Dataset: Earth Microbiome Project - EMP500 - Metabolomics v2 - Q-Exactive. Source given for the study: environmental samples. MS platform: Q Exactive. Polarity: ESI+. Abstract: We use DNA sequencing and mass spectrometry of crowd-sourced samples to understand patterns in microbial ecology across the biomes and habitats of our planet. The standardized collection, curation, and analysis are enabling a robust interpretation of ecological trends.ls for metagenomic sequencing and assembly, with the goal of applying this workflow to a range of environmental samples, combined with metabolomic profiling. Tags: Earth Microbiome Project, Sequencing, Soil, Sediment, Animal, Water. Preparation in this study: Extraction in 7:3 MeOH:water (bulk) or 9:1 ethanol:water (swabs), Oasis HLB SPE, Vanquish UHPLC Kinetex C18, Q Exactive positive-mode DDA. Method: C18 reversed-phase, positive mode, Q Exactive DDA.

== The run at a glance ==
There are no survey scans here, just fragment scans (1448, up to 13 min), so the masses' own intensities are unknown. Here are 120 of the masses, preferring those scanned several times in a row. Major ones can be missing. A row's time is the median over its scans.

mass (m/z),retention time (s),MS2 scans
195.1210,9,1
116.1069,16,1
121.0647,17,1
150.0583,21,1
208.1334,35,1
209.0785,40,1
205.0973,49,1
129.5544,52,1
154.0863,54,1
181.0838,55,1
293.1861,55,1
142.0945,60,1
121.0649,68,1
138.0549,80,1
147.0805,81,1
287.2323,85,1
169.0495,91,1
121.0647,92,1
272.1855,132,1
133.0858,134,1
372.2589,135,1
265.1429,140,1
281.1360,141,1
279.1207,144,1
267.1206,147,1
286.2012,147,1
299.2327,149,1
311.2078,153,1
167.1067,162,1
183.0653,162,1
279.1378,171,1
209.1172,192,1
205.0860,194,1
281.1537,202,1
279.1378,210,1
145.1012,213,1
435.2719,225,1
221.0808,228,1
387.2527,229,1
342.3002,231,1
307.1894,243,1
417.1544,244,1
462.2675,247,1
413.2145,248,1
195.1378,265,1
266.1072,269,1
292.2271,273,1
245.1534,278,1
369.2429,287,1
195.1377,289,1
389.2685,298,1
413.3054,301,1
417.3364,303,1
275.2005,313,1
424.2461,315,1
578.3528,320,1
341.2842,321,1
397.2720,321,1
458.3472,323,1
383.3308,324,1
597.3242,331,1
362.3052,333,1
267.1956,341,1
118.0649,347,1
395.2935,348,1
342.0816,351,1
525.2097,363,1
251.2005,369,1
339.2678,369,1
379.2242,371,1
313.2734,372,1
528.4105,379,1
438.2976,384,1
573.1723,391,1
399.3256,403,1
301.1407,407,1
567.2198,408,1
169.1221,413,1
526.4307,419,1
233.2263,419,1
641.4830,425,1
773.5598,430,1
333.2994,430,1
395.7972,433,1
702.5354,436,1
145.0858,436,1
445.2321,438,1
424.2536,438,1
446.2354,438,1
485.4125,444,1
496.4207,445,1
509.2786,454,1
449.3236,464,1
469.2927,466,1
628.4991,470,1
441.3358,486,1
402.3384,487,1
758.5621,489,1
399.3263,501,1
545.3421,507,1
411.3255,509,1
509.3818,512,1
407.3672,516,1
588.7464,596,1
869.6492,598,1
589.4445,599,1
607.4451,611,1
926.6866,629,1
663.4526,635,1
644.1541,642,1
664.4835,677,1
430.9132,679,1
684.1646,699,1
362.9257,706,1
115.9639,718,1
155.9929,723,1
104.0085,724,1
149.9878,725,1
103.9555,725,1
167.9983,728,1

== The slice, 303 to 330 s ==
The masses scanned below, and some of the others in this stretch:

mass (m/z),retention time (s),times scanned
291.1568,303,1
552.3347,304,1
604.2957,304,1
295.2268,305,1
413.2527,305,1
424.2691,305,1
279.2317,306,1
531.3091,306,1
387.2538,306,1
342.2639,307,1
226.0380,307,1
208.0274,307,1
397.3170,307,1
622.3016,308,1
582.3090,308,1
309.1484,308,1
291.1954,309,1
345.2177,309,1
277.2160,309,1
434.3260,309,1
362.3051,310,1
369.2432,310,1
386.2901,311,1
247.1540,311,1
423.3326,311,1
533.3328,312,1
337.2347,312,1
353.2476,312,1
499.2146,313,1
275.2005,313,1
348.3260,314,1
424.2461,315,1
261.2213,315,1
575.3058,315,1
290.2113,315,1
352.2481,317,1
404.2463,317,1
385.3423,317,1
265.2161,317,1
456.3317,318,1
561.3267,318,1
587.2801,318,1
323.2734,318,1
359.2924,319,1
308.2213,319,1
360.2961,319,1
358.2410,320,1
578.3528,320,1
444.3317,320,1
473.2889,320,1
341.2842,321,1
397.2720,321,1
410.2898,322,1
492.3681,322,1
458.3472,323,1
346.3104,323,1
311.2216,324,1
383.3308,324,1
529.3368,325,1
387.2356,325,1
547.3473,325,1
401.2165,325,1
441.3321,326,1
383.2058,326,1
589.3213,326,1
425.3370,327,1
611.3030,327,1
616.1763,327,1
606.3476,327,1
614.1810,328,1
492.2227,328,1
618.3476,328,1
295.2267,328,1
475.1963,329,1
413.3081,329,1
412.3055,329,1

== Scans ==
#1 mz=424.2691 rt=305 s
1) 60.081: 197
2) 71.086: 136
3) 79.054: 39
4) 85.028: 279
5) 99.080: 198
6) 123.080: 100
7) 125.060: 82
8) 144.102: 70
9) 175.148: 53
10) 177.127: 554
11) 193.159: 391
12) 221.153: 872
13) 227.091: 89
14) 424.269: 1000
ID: The ion is C23H38NO6+.
Peak assignments:
- m/z 424.269 precursor
- m/z 227.091 C11H15O5+
- m/z 221.153 C14H21O2+
- m/z 193.159 C13H21O+
- m/z 177.127 C12H17O+
- m/z 175.148 C13H19+
- m/z 144.102 C7H14NO2+
- m/z 125.060 C7H9O2+
- m/z 123.080 C8H11O+
- m/z 99.080 C6H11O+
- m/z 85.028 C4H5O2+
- m/z 79.054 C6H7+
- m/z 71.086 C5H11+
- m/z 60.081 C3H10N+

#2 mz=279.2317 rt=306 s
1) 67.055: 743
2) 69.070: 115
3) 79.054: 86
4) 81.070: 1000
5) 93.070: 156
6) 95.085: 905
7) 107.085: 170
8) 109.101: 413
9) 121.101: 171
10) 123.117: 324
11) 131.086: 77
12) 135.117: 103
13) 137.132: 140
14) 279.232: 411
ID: The ion is C18H31O2+. Class: Fatty Acyls.
Peak assignments:
- m/z 279.232 precursor
- m/z 137.132 C10H17+
- m/z 135.117 C10H15+
- m/z 131.086 C10H11+
- m/z 123.117 C9H15+
- m/z 121.101 C9H13+
- m/z 109.101 C8H13+
- m/z 107.085 C8H11+
- m/z 95.085 C7H11+
- m/z 93.070 C7H9+
- m/z 81.070 C6H9+
- m/z 79.054 C6H7+
- m/z 69.070 C5H9+
- m/z 67.055 C5H7+

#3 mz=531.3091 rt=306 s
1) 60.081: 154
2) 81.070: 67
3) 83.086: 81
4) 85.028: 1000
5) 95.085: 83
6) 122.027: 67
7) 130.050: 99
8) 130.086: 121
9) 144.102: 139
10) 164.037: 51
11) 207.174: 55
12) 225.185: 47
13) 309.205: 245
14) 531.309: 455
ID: Candidate ion formulas, none certain: C26H47N2O7S+ 0.59. Under C26H47N2O7S+: peaks explained: 309.205 C18H29O4+, 225.185 C14H25O2+, 207.174 C14H23O+, 164.037 C5H10NO3S+, 144.102 C7H14NO2+, 130.086 C6H12NO2+, 130.050 C5H8NO3+, 122.027 C3H8NO2S+, 95.085 C7H11+, 85.028 C4H5O2+, 83.086 C6H11+, 81.070 C6H9+, 60.081 C3H10N+. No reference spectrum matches.

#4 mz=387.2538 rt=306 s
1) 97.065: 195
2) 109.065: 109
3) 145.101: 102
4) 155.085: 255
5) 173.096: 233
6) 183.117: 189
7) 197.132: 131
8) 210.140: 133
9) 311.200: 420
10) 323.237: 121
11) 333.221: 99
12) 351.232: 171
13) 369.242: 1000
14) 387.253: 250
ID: The ion is C24H35O4+.
Candidates, with the chance of each:
- 12alpha-hydroxy-3-oxochola-4,6-dien-24-oate, CC(CCC(=O)O)C1CCC2C3C=CC4=CC(=O)CCC4(C)C3CC(O)C12C as [M+H]+ 0.30
- 7alpha,12alpha-dihydroxy-3-oxochol-4-en-24-oate, CC(CCC(=O)O)C1CCC2C3C(O)CC4=CC(=O)CCC4(C)C3CC(O)C12C as [M+H-H2O]+ 0.05
- none of these 0.65
Peak assignments:
- m/z 387.253 precursor
- m/z 369.242 C24H33O3+
- m/z 351.232 C24H31O2+
- m/z 333.221 C24H29O+
- m/z 323.237 C23H31O+
- m/z 311.200 C21H27O2+
- m/z 210.140 C16H18+•
- m/z 197.132 C15H17+
- m/z 183.117 C14H15+
- m/z 173.096 C12H13O+
- m/z 155.085 C12H11+
- m/z 145.101 C11H13+
- m/z 109.065 C7H9O+
- m/z 97.065 C6H9O+

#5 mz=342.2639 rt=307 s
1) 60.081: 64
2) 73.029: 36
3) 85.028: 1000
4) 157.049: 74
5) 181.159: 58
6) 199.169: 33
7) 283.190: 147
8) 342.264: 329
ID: Fragments are those of a acylcarnitine. Mass fits CAR 12:1, C19H35NO4, as [M+H]+.
Peak assignments:
- m/z 342.264 precursor
- m/z 283.190 C16H27O4+
- m/z 181.159 C12H21O+
- m/z 157.049 C7H9O4+
- m/z 85.028 C4H5O2+
- m/z 60.081 C3H10N+

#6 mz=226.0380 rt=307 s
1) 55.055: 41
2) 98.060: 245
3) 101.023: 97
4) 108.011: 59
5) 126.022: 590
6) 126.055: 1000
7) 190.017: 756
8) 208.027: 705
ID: The ion is C6H12NO6S+.
Peak assignments:
- m/z 208.027 C6H10NO5S+
- m/z 190.017 C6H8NO4S+
- m/z 126.055 C6H8NO2+
- m/z 126.022 C2H8NO3S+
- m/z 108.011 C2H6NO2S+
- m/z 101.023 C4H5O3+
- m/z 98.060 C5H8NO+
- m/z 55.055 C4H7+

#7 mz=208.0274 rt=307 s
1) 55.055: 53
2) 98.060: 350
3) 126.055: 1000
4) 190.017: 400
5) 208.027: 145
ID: The ion is C6H10NO5S+.
Peak assignments:
- m/z 208.027 precursor
- m/z 190.017 C6H8NO4S+
- m/z 126.055 C6H8NO2+
- m/z 98.060 C5H8NO+
- m/z 55.055 C4H7+

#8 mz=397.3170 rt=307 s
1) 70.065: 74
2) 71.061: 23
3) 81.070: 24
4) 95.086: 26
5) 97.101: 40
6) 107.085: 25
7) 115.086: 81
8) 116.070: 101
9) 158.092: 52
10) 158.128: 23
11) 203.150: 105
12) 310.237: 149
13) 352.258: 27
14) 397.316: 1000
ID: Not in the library, but it fragments like FA 13:1 amide of arginine offset by +28.0313 = +C2H4. 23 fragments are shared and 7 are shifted. Likely C21H40N4O3, observed as [M+H]+. The scaffold is a hypothesis.
Peak assignments:
- m/z 397.316 precursor
- m/z 310.237 C18H32NO3+
- m/z 203.150 C8H19N4O2+
- m/z 158.128 C7H16N3O+
- m/z 158.092 C6H12N3O2+
- m/z 116.070 C5H10NO2+
- m/z 115.086 C5H11N2O+
- m/z 107.085 C8H11+
- m/z 97.101 C7H13+
- m/z 95.086 C7H11+
- m/z 81.070 C6H9+
- m/z 70.065 C4H8N+

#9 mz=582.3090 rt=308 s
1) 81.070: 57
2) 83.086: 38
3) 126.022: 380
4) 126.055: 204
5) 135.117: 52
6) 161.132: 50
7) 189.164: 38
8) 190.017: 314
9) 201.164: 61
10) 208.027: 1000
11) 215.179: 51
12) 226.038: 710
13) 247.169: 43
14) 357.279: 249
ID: The ion is C30H48NO8S+.
Peak assignments:
- m/z 357.279 C24H37O2+
- m/z 247.169 C16H23O2+
- m/z 226.038 C6H12NO6S+
- m/z 215.179 C16H23+
- m/z 208.027 C6H10NO5S+
- m/z 201.164 C15H21+
- m/z 190.017 C6H8NO4S+
- m/z 161.132 C12H17+
- m/z 135.117 C10H15+
- m/z 126.055 C6H8NO2+
- m/z 126.022 C2H8NO3S+
- m/z 81.070 C6H9+

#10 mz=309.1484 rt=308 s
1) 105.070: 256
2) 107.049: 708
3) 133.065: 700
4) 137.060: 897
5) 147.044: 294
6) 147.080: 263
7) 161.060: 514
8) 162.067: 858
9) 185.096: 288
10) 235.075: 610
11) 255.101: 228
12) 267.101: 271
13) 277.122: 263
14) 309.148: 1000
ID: The ion is C20H21O3+.
Peak assignments:
- m/z 309.148 precursor
- m/z 277.122 C19H17O2+
- m/z 267.101 C17H15O3+
- m/z 255.101 C16H15O3+
- m/z 235.075 C16H11O2+
- m/z 185.096 C13H13O+
- m/z 162.067 C10H10O2+•
- m/z 161.060 C10H9O2+
- m/z 147.080 C10H11O+
- m/z 147.044 C9H7O2+
- m/z 137.060 C8H9O2+
- m/z 133.065 C9H9O+
- m/z 107.049 C7H7O+
- m/z 105.070 C8H9+

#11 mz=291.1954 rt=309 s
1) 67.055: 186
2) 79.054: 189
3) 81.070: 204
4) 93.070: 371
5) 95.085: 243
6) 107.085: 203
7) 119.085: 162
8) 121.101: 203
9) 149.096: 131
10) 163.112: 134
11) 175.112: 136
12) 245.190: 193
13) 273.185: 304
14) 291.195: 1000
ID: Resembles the [M+H-2H2O]+ spectrum of FA 18:2;O3 (m/z 293.2111); the precursor differs by -H2. (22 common, 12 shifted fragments) Ion formula C18H27O3+. Treat the relationship as a lead only.
Peak assignments:
- m/z 291.195 precursor
- m/z 273.185 C18H25O2+
- m/z 245.190 C17H25O+
- m/z 163.112 C11H15O+
- m/z 149.096 C10H13O+
- m/z 121.101 C9H13+
- m/z 119.085 C9H11+
- m/z 107.085 C8H11+
- m/z 95.085 C7H11+
- m/z 93.070 C7H9+
- m/z 81.070 C6H9+
- m/z 79.054 C6H7+
- m/z 67.055 C5H7+

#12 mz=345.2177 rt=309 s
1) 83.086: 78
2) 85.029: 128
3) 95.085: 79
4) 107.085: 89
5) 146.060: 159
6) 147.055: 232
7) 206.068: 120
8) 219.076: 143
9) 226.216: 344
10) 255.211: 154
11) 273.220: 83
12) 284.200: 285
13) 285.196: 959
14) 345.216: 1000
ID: Ion C20H29N2O3+, likely [M+H]+ of C20H28N2O3; structure open. A better scan would help confirm this.
Peak assignments:
- m/z 345.216 precursor
- m/z 285.196 C18H25N2O+
- m/z 284.200 C19H26NO+
- m/z 273.220 C19H29O+
- m/z 255.211 C19H27+
- m/z 219.076 C11H11N2O3+
- m/z 206.068 C10H10N2O3+•
- m/z 147.055 C8H7N2O+
- m/z 146.060 C9H8NO+
- m/z 107.085 C8H11+
- m/z 95.085 C7H11+
- m/z 85.029 C4H5O2+
- m/z 83.086 C6H11+

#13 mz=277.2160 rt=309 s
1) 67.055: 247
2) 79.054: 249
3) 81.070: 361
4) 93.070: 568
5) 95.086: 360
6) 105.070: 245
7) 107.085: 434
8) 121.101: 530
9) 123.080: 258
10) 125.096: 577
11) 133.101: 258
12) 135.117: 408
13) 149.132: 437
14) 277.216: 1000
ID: The ion is C18H29O2+.
Peak assignments:
- m/z 277.216 precursor
- m/z 149.132 C11H17+
- m/z 135.117 C10H15+
- m/z 133.101 C10H13+
- m/z 125.096 C8H13O+
- m/z 123.080 C8H11O+
- m/z 121.101 C9H13+
- m/z 107.085 C8H11+
- m/z 105.070 C8H9+
- m/z 95.086 C7H11+
- m/z 93.070 C7H9+
- m/z 81.070 C6H9+
- m/z 79.054 C6H7+
- m/z 67.055 C5H7+

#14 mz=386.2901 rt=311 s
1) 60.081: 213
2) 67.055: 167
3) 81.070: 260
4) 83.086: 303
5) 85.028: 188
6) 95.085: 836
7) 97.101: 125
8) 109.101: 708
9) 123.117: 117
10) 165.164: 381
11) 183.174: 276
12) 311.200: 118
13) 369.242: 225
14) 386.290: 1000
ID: The ion is C21H40NO5+.
Peak assignments:
- m/z 386.290 precursor
- m/z 183.174 C12H23O+
- m/z 165.164 C12H21+
- m/z 123.117 C9H15+
- m/z 109.101 C8H13+
- m/z 97.101 C7H13+
- m/z 95.085 C7H11+
- m/z 85.028 C4H5O2+
- m/z 83.086 C6H11+
- m/z 81.070 C6H9+
- m/z 67.055 C5H7+
- m/z 60.081 C3H10N+

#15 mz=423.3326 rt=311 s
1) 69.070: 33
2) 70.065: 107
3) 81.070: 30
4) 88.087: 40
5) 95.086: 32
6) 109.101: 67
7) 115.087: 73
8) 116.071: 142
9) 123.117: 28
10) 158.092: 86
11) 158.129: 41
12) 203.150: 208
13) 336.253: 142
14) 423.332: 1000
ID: Ion C23H43N4O3+, likely [M+H]+ of C23H42N4O3; structure open.
Peak assignments:
- m/z 423.332 precursor
- m/z 336.253 C20H34NO3+
- m/z 203.150 C8H19N4O2+
- m/z 158.129 C7H16N3O+
- m/z 158.092 C6H12N3O2+
- m/z 123.117 C9H15+
- m/z 116.071 C5H10NO2+
- m/z 115.087 C5H11N2O+
- m/z 109.101 C8H13+
- m/z 95.086 C7H11+
- m/z 88.087 C3H10N3+
- m/z 81.070 C6H9+
- m/z 70.065 C4H8N+
- m/z 69.070 C5H9+

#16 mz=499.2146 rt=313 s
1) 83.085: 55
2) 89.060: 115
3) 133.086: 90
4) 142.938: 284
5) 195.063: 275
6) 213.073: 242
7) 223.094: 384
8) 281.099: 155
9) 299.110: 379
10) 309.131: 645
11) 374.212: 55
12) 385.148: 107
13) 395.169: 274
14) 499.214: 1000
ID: Ion C22H36NaO11+, likely [M+Na]+ of C22H36O11; structure open.
Candidates for C22H36O11 [M+Na]+, with the chance of each:
- CCOC(=O)CC(C)OC(=O)CC(C)OC(=O)CC(C)OC(=O)CC(C)OC(=O)CC(C)O (in silico) 0.20
- none of these 0.80
Peak assignments:
- m/z 499.214 precursor
- m/z 395.169 C20H27O8+
- m/z 385.148 C18H25O9+
- m/z 309.131 C14H22NaO6+
- m/z 299.110 C12H20NaO7+
- m/z 281.099 C12H18NaO6+
- m/z 223.094 C10H16NaO4+
- m/z 213.073 C8H14NaO5+
- m/z 195.063 C8H12NaO4+
- m/z 133.086 C6H13O3+
- m/z 89.060 C4H9O2+
- m/z 83.085 C6H11+

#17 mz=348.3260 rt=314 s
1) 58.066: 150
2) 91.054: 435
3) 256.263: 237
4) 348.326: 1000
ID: The ion is C23H42NO+.
Peak assignments:
- m/z 348.326 precursor
- m/z 256.263 C16H34NO+
- m/z 91.054 C7H7+
- m/z 58.066 C3H8N+

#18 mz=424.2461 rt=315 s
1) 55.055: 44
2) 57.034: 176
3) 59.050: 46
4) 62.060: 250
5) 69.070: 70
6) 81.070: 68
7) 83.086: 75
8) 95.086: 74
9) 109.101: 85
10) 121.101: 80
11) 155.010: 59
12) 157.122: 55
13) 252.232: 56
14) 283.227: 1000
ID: LPE 14:1, C19H38NO7P, [M+H]+; lysophosphatidylethanolamine by its class-specific fragments.
Peak assignments:
- m/z 283.227 C17H31O3+
- m/z 252.232 C16H30NO+
- m/z 157.122 C9H17O2+
- m/z 155.010 C3H8O5P+
- m/z 121.101 C9H13+
- m/z 109.101 C8H13+
- m/z 95.086 C7H11+
- m/z 83.086 C6H11+
- m/z 81.070 C6H9+
- m/z 69.070 C5H9+
- m/z 62.060 C2H8NO+
- m/z 59.050 C3H7O+
- m/z 57.034 C3H5O+
- m/z 55.055 C4H7+

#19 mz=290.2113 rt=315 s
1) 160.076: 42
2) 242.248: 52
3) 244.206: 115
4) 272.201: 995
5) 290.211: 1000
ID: The ion is C18H28NO2+.
Peak assignments:
- m/z 290.211 precursor
- m/z 272.201 C18H26NO+
- m/z 244.206 C17H26N+
- m/z 160.076 C10H10NO+

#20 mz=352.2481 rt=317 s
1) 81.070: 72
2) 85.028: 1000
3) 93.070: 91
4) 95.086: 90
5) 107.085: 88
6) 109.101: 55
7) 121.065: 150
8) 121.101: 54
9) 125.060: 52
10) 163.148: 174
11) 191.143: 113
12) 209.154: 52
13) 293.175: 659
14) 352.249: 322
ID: acylcarnitine; CAR 13:3; C20H33NO4; [M+H]+.
Peak assignments:
- m/z 352.249 precursor
- m/z 293.175 C17H25O4+
- m/z 209.154 C13H21O2+
- m/z 191.143 C13H19O+
- m/z 163.148 C12H19+
- m/z 125.060 C7H9O2+
- m/z 121.101 C9H13+
- m/z 121.065 C8H9O+
- m/z 109.101 C8H13+
- m/z 107.085 C8H11+
- m/z 95.086 C7H11+
- m/z 93.070 C7H9+
- m/z 85.028 C4H5O2+
- m/z 81.070 C6H9+

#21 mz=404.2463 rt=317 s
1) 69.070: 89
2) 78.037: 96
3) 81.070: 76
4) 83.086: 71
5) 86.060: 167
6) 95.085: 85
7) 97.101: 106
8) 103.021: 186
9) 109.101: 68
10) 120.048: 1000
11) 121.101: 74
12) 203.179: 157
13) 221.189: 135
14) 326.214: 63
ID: Best ion formula, uncertain: C20H38NO5S+.
Peak assignments:
- m/z 326.214 C18H32NO2S+
- m/z 221.189 C15H25O+
- m/z 203.179 C15H23+
- m/z 121.101 C9H13+
- m/z 120.048 C4H10NOS+
- m/z 109.101 C8H13+
- m/z 103.021 C4H7OS+
- m/z 97.101 C7H13+
- m/z 95.085 C7H11+
- m/z 86.060 C4H8NO+
- m/z 83.086 C6H11+
- m/z 81.070 C6H9+
- m/z 78.037 C2H8NS+
- m/z 69.070 C5H9+

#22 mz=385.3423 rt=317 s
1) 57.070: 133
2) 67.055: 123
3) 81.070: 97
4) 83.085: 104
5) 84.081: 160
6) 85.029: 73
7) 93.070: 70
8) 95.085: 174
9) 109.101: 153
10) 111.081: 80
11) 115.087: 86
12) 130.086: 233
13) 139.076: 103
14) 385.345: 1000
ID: Candidate ion formulas, none certain: C22H45N2O3+ 0.67. Top candidate: [M+H]+ of C22H44N2O3. Under C22H45N2O3+: peaks explained: 139.076 C8H11O2+, 130.086 C6H12NO2+, 115.087 C5H11N2O+, 111.081 C7H11O+, 109.101 C8H13+, 95.085 C7H11+, 93.070 C7H9+, 85.029 C4H5O2+, 84.081 C5H10N+, 83.085 C6H11+, 81.070 C6H9+, 67.055 C5H7+, 57.070 C4H9+. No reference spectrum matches.

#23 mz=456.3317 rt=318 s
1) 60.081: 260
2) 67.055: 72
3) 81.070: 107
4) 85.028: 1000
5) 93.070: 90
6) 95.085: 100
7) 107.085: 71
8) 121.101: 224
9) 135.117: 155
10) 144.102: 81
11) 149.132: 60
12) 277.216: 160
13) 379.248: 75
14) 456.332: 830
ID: CAR 18:2;O2, C25H45NO6, [M+H]+; acylcarnitine by its class-specific fragments.
Peak assignments:
- m/z 456.332 precursor
- m/z 379.248 C22H35O5+
- m/z 277.216 C18H29O2+
- m/z 149.132 C11H17+
- m/z 144.102 C7H14NO2+
- m/z 135.117 C10H15+
- m/z 121.101 C9H13+
- m/z 107.085 C8H11+
- m/z 95.085 C7H11+
- m/z 93.070 C7H9+
- m/z 85.028 C4H5O2+
- m/z 81.070 C6H9+
- m/z 67.055 C5H7+
- m/z 60.081 C3H10N+

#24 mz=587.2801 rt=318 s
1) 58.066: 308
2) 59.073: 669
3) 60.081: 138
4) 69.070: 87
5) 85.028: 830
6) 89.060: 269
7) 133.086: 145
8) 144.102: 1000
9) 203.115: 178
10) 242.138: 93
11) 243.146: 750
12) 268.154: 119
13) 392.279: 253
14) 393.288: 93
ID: By mass alone: 144.102 C7H14NO2+, 133.086 C6H13O3+, 89.060 C4H9O2+, 85.028 C4H5O2+, 69.070 C5H9+, 60.081 C3H10N+, 58.066 C3H8N+. Candidate ion formulas, none certain: C27H43N2O12+ 0.09. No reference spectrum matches.

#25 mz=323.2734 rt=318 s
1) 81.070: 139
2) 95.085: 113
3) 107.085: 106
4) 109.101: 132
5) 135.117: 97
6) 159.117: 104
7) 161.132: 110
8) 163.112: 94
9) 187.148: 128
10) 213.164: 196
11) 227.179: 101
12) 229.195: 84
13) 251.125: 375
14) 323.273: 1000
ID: The ion is C24H35+.
Peak assignments:
- m/z 323.273 precursor
- m/z 229.195 C17H25+
- m/z 227.179 C17H23+
- m/z 213.164 C16H21+
- m/z 187.148 C14H19+
- m/z 161.132 C12H17+
- m/z 159.117 C12H15+
- m/z 135.117 C10H15+
- m/z 109.101 C8H13+
- m/z 107.085 C8H11+
- m/z 95.085 C7H11+
- m/z 81.070 C6H9+

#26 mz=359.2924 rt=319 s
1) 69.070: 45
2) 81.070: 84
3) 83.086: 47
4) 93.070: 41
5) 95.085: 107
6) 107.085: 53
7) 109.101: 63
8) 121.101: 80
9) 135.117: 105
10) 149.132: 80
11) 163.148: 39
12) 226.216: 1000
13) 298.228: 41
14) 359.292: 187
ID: By mass alone: 149.132 C11H17+, 135.117 C10H15+, 121.101 C9H13+, 109.101 C8H13+, 107.085 C8H11+, 95.085 C7H11+, 81.070 C6H9+. No confident formula. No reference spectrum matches.

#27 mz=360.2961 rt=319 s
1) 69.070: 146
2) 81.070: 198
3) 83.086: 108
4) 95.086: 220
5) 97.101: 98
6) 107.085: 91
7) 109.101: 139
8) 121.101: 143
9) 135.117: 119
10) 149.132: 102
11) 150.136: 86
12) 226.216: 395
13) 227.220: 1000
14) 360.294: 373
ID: By mass alone: 149.132 C11H17+, 135.117 C10H15+, 121.101 C9H13+, 109.101 C8H13+, 107.085 C8H11+, 97.101 C7H13+, 95.086 C7H11+, 83.086 C6H11+, 81.070 C6H9+, 69.070 C5H9+. No confident formula. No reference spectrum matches.

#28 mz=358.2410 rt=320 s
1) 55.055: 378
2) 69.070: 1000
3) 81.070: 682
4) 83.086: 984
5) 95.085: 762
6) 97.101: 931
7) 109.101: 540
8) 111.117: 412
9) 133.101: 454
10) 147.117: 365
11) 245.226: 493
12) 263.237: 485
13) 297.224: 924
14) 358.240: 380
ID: Formula C19H35NO3S ([M+H]+), rings plus double bonds: 3. No structure assigned.
Peak assignments:
- m/z 358.240 precursor
- m/z 297.224 C18H33OS+
- m/z 263.237 C18H31O+
- m/z 245.226 C18H29+
- m/z 147.117 C11H15+
- m/z 133.101 C10H13+
- m/z 111.117 C8H15+
- m/z 109.101 C8H13+
- m/z 97.101 C7H13+
- m/z 95.085 C7H11+
- m/z 83.086 C6H11+
- m/z 81.070 C6H9+
- m/z 69.070 C5H9+
- m/z 55.055 C4H7+

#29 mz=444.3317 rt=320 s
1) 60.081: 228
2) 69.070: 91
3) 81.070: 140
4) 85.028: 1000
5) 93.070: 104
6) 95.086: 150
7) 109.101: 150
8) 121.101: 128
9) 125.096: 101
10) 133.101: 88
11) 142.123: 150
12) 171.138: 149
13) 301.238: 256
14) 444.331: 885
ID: Lipid: CAR 17:1;O2 (C24H45NO6, [M+H]+).
Peak assignments:
- m/z 444.331 precursor
- m/z 171.138 C10H19O2+
- m/z 142.123 C8H16NO+
- m/z 133.101 C10H13+
- m/z 125.096 C8H13O+
- m/z 121.101 C9H13+
- m/z 109.101 C8H13+
- m/z 95.086 C7H11+
- m/z 93.070 C7H9+
- m/z 85.028 C4H5O2+
- m/z 81.070 C6H9+
- m/z 69.070 C5H9+
- m/z 60.081 C3H10N+

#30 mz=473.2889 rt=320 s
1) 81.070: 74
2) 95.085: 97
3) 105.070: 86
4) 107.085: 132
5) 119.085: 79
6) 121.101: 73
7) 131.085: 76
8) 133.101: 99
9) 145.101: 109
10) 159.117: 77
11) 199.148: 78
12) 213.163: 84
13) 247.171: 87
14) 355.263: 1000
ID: Best ion formula, uncertain: C28H41O6+.
Candidates for C28H44O8 [M+H-2H2O]+, with the chance of each:
- CA Succinoyl AP1 5, CC(CCC(=O)O)C1CCC2C3C(O)CC4CC(OC(=O)CCC(=O)O)CCC4(C)C3CC(O)C12C 0.23
- none of these 0.77
Peak assignments:
- m/z 355.263 C24H35O2+
- m/z 213.163 C16H21+
- m/z 199.148 C15H19+
- m/z 159.117 C12H15+
- m/z 145.101 C11H13+
- m/z 133.101 C10H13+
- m/z 131.085 C10H11+
- m/z 121.101 C9H13+
- m/z 119.085 C9H11+
- m/z 107.085 C8H11+
- m/z 105.070 C8H9+
- m/z 95.085 C7H11+
- m/z 81.070 C6H9+

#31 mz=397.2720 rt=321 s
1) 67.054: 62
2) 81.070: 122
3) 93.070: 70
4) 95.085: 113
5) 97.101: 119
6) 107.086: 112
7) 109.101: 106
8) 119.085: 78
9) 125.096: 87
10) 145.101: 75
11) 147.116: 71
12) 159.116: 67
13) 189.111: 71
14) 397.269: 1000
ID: Best ion formula, uncertain: C24H38NaO3+. This ion alone may not settle the call.
Peak assignments:
- m/z 397.269 precursor
- m/z 159.116 C12H15+
- m/z 147.116 C11H15+
- m/z 145.101 C11H13+
- m/z 125.096 C8H13O+
- m/z 119.085 C9H11+
- m/z 109.101 C8H13+
- m/z 107.086 C8H11+
- m/z 97.101 C7H13+
- m/z 95.085 C7H11+
- m/z 93.070 C7H9+
- m/z 81.070 C6H9+
- m/z 67.054 C5H7+

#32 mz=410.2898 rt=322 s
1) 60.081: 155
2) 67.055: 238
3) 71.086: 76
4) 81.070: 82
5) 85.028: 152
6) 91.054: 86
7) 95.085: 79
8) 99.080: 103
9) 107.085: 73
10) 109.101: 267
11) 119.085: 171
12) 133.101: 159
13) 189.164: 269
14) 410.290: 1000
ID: Lipid: CAR 16:3;O (C23H39NO5, [M+H]+).
Peak assignments:
- m/z 410.290 precursor
- m/z 189.164 C14H21+
- m/z 133.101 C10H13+
- m/z 119.085 C9H11+
- m/z 109.101 C8H13+
- m/z 107.085 C8H11+
- m/z 99.080 C6H11O+
- m/z 95.085 C7H11+
- m/z 91.054 C7H7+
- m/z 85.028 C4H5O2+
- m/z 81.070 C6H9+
- m/z 71.086 C5H11+
- m/z 67.055 C5H7+
- m/z 60.081 C3H10N+

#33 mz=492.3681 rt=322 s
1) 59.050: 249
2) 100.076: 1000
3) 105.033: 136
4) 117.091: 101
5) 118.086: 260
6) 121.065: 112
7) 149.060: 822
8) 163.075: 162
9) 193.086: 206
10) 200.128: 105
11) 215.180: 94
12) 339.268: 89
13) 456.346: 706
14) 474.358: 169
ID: [M+H]+ of C29H49NO5; probably Val-DCA, CC(C)C(NC(=O)CCC(C)C1CCC2C3CCC4CC(O)CCC4(C)C3CC(O)C12C)C(=O)O or a near isomer. Class: Steroids and steroid derivatives.
Candidates for C29H49NO5 [M+H]+, with the chance of each:
- Val-DCA, CC(C)C(NC(=O)CCC(C)C1CCC2C3CCC4CC(O)CCC4(C)C3CC(O)C12C)C(=O)O 0.14
- CC(C)C(NC(=O)CCC(C)C1CCC2C3C(O)CC4CCCCC4(C)C3CC(O)C12C)C(=O)O (in silico) 0.05
- CC(CCC(=O)NCCCCC(=O)O)C1CCC2C3CCC4CC(O)CCC4(C)C3CC(O)C12C (in silico) 0.03
- none of these 0.78
Peak assignments:
- m/z 474.358 C29H48NO4+
- m/z 456.346 C29H46NO3+
- m/z 215.180 C16H23+
- m/z 200.128 C10H18NO3+
- m/z 193.086 C11H13O3+
- m/z 163.075 C10H11O2+
- m/z 149.060 C9H9O2+
- m/z 121.065 C8H9O+
- m/z 118.086 C5H12NO2+
- m/z 117.091 C6H13O2+
- m/z 105.033 C7H5O+
- m/z 100.076 C5H10NO+
- m/z 59.050 C3H7O+

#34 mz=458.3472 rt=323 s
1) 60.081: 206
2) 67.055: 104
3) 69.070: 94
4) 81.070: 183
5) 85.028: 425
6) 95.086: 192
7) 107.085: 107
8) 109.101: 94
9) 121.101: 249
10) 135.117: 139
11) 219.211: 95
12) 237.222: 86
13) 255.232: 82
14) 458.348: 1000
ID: Fragments are those of a acylcarnitine. Mass fits CAR 18:1;O2, C25H47NO6, as [M+H]+.
Peak assignments:
- m/z 458.348 precursor
- m/z 255.232 C16H31O2+
- m/z 219.211 C16H27+
- m/z 135.117 C10H15+
- m/z 121.101 C9H13+
- m/z 109.101 C8H13+
- m/z 107.085 C8H11+
- m/z 95.086 C7H11+
- m/z 85.028 C4H5O2+
- m/z 81.070 C6H9+
- m/z 69.070 C5H9+
- m/z 67.055 C5H7+
- m/z 60.081 C3H10N+

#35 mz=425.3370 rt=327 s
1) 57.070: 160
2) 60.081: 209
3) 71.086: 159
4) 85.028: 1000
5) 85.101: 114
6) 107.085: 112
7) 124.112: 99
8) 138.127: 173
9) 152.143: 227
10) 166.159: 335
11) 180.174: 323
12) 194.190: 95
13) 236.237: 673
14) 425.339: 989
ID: Best ion formula, uncertain: C24H45N2O4+.
Peak assignments:
- m/z 425.339 precursor
- m/z 236.237 C16H30N+
- m/z 194.190 C13H24N+
- m/z 180.174 C12H22N+
- m/z 166.159 C11H20N+
- m/z 152.143 C10H18N+
- m/z 138.127 C9H16N+
- m/z 124.112 C8H14N+
- m/z 107.085 C8H11+
- m/z 85.101 C6H13+
- m/z 85.028 C4H5O2+
- m/z 71.086 C5H11+
- m/z 60.081 C3H10N+
- m/z 57.070 C4H9+

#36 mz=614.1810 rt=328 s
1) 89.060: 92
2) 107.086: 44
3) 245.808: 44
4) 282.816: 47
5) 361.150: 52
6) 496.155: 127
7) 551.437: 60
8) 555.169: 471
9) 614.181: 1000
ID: By mass alone: 107.086 C8H11+, 89.060 C4H9O2+. No confident formula. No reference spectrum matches.

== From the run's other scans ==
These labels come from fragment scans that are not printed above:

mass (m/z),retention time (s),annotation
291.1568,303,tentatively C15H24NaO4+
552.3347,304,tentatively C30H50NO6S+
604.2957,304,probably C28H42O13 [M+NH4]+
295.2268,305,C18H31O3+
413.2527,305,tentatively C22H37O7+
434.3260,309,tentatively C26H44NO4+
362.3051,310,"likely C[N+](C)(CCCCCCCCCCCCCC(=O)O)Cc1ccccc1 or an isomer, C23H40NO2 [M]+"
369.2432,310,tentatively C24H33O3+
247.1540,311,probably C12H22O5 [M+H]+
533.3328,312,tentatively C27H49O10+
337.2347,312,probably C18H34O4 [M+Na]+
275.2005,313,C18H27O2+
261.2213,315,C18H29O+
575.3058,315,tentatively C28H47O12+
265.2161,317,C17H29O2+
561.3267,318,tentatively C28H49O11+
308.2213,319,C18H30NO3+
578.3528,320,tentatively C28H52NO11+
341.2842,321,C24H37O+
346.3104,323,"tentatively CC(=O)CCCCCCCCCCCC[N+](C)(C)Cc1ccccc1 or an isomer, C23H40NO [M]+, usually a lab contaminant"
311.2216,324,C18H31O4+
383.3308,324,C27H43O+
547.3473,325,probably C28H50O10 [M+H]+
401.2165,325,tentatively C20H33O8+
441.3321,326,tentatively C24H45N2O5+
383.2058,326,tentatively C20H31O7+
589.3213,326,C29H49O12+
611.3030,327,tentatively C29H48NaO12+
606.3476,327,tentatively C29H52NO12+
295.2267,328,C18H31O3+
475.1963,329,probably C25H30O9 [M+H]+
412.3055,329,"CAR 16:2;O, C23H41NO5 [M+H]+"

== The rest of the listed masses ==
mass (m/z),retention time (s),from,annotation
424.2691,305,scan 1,C23H38NO6+
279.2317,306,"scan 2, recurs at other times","C18H31O2+ (perhaps background, or a peak's tail)"
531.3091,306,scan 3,unknown
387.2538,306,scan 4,C24H35O4+
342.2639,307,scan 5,"CAR 12:1, C19H35NO4 [M+H]+"
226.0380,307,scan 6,C6H12NO6S+
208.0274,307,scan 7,C6H10NO5S+
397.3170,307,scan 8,probably C21H40N4O3 [M+H]+
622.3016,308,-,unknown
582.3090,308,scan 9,C30H48NO8S+
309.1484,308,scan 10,C20H21O3+
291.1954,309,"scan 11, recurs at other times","C18H27O3+ (perhaps background, or a peak's tail)"
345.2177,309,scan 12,probably C20H28N2O3 [M+H]+
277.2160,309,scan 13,C18H29O2+
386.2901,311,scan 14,C21H40NO5+
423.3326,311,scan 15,probably C23H42N4O3 [M+H]+
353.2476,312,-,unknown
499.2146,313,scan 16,probably C22H36O11 [M+Na]+
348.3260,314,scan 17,C23H42NO+
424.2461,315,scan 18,"LPE 14:1, C19H38NO7P [M+H]+"
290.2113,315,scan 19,C18H28NO2+
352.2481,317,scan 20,"CAR 13:3, C20H33NO4 [M+H]+"
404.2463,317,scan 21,tentatively C20H38NO5S+
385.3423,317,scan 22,unknown
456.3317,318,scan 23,"CAR 18:2;O2, C25H45NO6 [M+H]+"
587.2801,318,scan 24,unknown
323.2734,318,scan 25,C24H35+
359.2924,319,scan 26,unknown
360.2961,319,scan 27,unknown
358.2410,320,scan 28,probably C19H35NO3S [M+H]+
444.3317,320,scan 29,"CAR 17:1;O2, C24H45NO6 [M+H]+"
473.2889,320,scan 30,tentatively C28H41O6+
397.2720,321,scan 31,tentatively C24H38NaO3+
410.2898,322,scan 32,"CAR 16:3;O, C23H39NO5 [M+H]+"
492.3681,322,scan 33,"likely Val-DCA or an isomer, C29H49NO5 [M+H]+"
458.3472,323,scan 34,"CAR 18:1;O2, C25H47NO6 [M+H]+"
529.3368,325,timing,probably [M+H-H2O]+ of the molecule that gives 547.3473 (C28H50O10)
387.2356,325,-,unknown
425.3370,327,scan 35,tentatively C24H45N2O4+
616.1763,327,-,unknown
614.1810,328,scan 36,unknown
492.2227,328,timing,probably [M+NH4]+ of the molecule that gives 475.1963 (C25H30O9)
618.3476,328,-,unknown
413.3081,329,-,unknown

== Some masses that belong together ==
- At 325 s, 2 masses probably come from one molecule, C28H50O10: 547.3473 [M+H]+ and 529.3368 [M+H-H2O]+.
- At 329 s, 2 masses probably come from one molecule, C25H30O9: 475.1963 [M+H]+ and 492.2227 [M+NH4]+.